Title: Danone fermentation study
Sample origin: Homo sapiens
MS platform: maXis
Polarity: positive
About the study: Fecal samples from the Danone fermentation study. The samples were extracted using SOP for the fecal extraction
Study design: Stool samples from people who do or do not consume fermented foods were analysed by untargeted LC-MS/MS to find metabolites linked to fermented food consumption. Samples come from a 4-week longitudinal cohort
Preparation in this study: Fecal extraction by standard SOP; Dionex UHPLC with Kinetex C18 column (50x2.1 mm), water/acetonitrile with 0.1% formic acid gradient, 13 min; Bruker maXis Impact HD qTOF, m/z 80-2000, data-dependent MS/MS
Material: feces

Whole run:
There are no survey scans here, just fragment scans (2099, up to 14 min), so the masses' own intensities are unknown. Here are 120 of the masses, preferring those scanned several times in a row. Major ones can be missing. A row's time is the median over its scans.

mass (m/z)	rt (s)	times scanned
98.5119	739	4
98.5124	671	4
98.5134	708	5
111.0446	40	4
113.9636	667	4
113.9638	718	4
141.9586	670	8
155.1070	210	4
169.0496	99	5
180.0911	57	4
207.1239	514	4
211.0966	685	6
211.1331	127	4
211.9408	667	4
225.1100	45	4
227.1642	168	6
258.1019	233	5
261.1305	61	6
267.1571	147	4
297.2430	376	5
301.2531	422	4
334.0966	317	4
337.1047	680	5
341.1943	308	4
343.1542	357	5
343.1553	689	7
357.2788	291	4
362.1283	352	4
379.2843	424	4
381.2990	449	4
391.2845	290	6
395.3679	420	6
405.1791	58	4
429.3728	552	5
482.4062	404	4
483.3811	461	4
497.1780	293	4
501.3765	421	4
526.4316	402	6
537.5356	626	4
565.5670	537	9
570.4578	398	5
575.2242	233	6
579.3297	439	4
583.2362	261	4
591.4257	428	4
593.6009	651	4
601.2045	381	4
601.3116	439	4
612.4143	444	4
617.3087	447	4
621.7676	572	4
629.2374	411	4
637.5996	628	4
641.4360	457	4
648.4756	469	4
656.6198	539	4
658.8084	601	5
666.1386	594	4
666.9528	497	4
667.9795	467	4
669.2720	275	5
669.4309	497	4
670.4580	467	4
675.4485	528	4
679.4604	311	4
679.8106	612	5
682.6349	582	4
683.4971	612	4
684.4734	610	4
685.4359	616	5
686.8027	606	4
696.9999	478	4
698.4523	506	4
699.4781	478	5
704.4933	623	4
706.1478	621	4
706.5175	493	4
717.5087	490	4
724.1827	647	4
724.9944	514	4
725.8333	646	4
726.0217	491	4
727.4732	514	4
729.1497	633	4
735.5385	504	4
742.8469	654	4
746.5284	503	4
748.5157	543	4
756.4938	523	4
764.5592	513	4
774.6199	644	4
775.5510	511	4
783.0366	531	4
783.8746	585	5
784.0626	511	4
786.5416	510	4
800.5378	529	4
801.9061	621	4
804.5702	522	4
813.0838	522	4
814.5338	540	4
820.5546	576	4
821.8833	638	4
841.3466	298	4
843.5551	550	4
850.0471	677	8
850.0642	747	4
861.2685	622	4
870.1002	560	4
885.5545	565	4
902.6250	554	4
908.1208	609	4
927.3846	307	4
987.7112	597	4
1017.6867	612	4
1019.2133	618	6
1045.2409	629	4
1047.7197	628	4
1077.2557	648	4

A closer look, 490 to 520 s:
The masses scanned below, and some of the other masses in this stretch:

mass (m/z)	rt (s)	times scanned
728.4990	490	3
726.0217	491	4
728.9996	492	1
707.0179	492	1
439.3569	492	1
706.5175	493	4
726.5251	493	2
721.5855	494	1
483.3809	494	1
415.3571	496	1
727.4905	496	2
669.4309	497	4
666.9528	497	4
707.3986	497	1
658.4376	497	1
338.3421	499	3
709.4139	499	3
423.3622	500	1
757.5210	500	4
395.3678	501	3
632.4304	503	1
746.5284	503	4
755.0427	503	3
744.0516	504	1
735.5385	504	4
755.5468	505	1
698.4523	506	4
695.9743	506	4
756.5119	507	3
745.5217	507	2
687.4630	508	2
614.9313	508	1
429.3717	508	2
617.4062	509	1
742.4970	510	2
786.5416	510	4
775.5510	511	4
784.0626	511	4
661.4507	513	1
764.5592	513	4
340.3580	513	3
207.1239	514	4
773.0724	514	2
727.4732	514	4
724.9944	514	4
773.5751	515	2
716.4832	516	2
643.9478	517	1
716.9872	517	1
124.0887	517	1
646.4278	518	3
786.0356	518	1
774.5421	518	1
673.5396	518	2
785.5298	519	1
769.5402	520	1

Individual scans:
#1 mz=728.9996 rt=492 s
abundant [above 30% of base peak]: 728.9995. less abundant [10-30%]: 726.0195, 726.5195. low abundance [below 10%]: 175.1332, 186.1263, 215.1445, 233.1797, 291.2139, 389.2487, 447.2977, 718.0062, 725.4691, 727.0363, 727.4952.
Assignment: No confident match or formula.

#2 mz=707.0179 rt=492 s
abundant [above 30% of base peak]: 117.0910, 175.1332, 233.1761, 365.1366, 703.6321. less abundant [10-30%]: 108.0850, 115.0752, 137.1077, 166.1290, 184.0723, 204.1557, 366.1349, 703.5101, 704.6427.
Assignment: Small ions: 137.1077 C8H13N2+, 117.0910 C6H13O2+.

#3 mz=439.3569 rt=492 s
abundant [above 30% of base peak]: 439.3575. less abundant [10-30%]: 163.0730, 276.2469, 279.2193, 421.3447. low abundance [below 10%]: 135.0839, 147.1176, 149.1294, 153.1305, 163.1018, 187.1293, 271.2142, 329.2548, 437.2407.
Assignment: Best ion formula, uncertain: C30H47O2+.

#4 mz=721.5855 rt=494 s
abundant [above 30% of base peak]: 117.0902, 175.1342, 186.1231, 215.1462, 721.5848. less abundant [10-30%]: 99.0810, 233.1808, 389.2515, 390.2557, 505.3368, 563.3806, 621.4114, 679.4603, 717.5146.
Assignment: Small ions: 99.0810 C6H11O+.

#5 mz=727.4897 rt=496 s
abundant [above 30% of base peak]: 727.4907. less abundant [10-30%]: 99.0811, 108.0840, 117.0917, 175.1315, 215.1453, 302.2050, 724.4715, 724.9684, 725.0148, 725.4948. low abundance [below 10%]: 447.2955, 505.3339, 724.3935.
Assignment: Small ions: 117.0917 C6H13O2+, 99.0811 C6H11O+.

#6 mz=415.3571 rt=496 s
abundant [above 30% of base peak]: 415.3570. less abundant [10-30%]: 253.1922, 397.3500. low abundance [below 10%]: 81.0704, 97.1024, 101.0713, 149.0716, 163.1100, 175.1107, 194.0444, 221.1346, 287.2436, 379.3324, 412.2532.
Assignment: Best ion formula, uncertain: C28H47O2+.

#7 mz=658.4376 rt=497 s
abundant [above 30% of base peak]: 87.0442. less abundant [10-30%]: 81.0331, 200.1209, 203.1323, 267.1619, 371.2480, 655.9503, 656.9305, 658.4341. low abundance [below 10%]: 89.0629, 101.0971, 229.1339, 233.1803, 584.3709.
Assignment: Small ions: 87.0442 C4H7O2+.

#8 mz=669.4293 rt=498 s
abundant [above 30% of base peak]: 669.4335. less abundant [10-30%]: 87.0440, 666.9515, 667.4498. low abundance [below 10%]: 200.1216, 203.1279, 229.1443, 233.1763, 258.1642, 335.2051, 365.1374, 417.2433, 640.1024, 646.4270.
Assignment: Small ions: 87.0440 C4H7O2+.

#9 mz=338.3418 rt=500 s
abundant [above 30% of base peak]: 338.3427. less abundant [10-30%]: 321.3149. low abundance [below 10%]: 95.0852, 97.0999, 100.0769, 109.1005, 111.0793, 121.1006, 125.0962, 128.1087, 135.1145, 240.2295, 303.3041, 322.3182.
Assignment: A weak lead: FA 22:1 amide, C22H43NO, [M+H]+. Confidence 0.50.
Fragment ions:
95.0852 C7H11+
109.1005 C8H13+
121.1006 C9H13+
125.0962 C8H13O+
303.3041 C22H39+
321.3149 C22H41O+
338.3427 precursor

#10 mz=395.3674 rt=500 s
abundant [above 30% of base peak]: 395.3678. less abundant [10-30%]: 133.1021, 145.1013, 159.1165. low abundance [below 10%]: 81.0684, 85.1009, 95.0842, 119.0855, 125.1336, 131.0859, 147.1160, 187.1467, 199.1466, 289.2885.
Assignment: Best ion formula, uncertain: C29H47+.

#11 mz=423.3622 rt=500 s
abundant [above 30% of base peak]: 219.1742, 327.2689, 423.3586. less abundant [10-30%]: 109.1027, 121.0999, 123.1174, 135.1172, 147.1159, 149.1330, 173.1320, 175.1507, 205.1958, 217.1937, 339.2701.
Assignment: Small ions: 173.1320 C13H17+, 149.1330 C11H17+, 147.1159 C11H15+, 135.1172 C10H15+, 123.1174 C9H15+.

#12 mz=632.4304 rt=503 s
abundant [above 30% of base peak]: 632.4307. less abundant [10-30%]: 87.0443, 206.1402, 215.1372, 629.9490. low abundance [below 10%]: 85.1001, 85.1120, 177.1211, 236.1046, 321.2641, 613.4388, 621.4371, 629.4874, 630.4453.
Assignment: Best ion formula, uncertain: C33H63NO8P+. This scan alone may not settle the call.

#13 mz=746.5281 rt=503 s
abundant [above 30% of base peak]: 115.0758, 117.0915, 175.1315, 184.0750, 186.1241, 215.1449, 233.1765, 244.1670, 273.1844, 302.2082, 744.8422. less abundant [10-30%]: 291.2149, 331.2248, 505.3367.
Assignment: Small ions: 117.0915 C6H13O2+, 115.0758 C6H11O2+.

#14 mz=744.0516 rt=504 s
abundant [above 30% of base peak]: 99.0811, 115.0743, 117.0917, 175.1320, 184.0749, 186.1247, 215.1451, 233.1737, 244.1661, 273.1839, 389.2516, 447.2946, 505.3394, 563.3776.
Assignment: Small ions: 117.0917 C6H13O2+, 99.0811 C6H11O+.

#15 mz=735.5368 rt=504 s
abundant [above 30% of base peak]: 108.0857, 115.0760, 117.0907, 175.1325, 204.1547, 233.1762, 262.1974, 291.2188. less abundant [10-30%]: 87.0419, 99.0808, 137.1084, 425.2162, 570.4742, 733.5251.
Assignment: Small ions: 115.0760 C6H11O2+, 99.0808 C6H11O+.

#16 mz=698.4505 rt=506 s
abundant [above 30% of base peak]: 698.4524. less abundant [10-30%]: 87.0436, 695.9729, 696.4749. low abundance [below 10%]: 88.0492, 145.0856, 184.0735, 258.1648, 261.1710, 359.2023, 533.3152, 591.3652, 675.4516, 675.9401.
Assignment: Small ions: 87.0436 C4H7O2+.

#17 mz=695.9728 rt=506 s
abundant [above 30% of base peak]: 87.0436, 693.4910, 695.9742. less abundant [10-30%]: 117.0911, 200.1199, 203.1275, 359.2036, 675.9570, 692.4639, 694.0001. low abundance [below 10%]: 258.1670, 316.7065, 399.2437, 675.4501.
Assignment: Small ions: 117.0911 C6H13O2+, 87.0436 C4H7O2+.

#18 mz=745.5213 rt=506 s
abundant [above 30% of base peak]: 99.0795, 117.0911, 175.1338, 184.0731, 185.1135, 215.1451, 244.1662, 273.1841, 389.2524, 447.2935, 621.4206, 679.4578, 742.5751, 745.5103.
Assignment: Small ions: 117.0911 C6H13O2+.

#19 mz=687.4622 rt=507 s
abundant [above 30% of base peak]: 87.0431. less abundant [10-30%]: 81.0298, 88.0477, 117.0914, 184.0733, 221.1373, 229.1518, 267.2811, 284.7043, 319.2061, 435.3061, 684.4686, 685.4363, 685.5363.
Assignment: Small ions: 117.0914 C6H13O2+, 87.0431 C4H7O2+.

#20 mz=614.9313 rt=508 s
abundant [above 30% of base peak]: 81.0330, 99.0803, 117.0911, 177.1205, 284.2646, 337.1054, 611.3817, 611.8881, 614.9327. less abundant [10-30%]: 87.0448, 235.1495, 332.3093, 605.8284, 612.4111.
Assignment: Small ions: 117.0911 C6H13O2+, 87.0448 C4H7O2+.

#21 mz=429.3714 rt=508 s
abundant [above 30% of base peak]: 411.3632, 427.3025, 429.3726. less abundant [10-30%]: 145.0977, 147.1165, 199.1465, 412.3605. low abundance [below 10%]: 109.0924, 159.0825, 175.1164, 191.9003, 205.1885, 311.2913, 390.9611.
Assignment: Composition C29H49O2+; not identified further.

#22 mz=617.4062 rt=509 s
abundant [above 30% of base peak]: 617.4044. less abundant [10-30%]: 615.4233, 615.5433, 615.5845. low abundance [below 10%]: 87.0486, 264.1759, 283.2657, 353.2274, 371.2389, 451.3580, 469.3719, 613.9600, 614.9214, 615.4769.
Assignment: Best ion formula, uncertain: C36H57O8+. This scan alone may not settle the call.

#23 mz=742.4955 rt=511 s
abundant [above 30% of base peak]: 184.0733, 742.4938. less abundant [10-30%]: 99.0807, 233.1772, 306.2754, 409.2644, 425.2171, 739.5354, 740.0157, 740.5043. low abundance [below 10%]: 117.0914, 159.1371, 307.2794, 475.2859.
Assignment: Small ions: 117.0914 C6H13O2+, 99.0807 C6H11O+.

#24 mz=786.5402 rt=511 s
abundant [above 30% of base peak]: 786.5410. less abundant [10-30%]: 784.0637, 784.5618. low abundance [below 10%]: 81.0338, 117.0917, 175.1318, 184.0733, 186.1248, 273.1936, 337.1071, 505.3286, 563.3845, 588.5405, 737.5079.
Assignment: Best ion formula, uncertain: C46H77NO7P+. This scan alone may not settle the call.

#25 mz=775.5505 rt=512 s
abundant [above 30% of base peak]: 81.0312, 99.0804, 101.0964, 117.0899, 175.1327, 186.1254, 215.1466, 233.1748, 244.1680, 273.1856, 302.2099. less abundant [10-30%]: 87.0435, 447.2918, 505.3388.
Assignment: Small ions: 101.0964 C6H13O+, 99.0804 C6H11O+, 87.0435 C4H7O2+.

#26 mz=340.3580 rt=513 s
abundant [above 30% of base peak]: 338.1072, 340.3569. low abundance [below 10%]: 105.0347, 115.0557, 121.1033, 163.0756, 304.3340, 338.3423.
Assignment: Best ion formula, uncertain: C22H46NO+.

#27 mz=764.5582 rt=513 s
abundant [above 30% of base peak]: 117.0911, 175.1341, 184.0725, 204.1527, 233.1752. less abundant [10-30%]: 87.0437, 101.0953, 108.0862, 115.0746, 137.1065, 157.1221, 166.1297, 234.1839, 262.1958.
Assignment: A weak lead: PC 36:4, C44H80NO8P, [M+H-H2O]+. This scan alone may not settle the call. Confidence 0.68.
Fragment ions:
87.0437 C4H7O2+
101.0953 C6H13O+
115.0746 C6H11O2+
117.0911 C6H13O2+
157.1221 C9H17O2+
184.0725 C5H15NO4P+
233.1752 C12H25O4+
234.1839 C15H24NO+

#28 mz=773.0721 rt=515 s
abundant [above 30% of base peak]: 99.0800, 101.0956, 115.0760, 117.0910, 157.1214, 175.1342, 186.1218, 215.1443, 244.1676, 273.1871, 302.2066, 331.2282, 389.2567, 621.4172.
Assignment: Small ions: 117.0910 C6H13O2+, 115.0760 C6H11O2+.

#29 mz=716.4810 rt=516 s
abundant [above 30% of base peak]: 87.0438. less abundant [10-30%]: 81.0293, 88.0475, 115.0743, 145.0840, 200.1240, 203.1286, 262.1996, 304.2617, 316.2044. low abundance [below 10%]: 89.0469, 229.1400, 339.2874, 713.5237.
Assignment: Small ions: 87.0438 C4H7O2+.

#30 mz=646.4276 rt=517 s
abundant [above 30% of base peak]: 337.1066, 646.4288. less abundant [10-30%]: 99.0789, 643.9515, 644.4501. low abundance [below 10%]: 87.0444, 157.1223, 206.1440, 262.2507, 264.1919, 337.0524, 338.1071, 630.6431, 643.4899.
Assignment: Small ions: 157.1223 C9H17O2+, 87.0444 C4H7O2+.

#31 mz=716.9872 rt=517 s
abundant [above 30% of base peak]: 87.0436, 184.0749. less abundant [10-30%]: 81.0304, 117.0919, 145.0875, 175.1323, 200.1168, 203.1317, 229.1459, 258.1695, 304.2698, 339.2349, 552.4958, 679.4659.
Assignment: Small ions: 87.0436 C4H7O2+.

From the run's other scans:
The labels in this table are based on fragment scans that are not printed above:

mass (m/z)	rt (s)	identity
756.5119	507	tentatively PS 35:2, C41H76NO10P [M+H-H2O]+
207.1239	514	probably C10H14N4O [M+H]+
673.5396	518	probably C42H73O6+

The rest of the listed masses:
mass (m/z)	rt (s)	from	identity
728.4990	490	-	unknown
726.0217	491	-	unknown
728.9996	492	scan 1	unknown
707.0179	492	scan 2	unknown
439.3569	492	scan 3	tentatively C30H47O2+
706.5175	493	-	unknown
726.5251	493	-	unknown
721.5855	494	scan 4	unknown
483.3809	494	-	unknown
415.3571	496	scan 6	tentatively C28H47O2+
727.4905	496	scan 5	unknown
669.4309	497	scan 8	unknown
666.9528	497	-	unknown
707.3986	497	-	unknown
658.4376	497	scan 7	unknown
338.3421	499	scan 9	tentatively FA 22:1 amide, C22H43NO [M+H]+, usually a lab contaminant
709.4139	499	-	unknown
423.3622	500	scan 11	unknown
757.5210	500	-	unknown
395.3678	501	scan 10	tentatively C29H47+
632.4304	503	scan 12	tentatively C33H63NO8P+
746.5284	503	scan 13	unknown
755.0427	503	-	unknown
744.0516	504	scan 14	unknown
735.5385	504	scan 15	unknown
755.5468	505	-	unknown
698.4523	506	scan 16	unknown
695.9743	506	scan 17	unknown
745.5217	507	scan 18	unknown
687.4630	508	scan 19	unknown
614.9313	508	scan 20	unknown
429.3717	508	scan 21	probably C29H49O2+
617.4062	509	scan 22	tentatively C36H57O8+
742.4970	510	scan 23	unknown
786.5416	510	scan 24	tentatively C46H77NO7P+
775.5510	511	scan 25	unknown
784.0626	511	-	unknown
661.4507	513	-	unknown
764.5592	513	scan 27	tentatively PC 36:4, C44H80NO8P [M+H-H2O]+
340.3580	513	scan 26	tentatively C22H46NO+
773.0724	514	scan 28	unknown
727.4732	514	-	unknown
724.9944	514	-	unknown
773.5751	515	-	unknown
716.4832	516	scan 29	unknown
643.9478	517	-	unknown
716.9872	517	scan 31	unknown
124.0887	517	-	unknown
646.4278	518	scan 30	unknown
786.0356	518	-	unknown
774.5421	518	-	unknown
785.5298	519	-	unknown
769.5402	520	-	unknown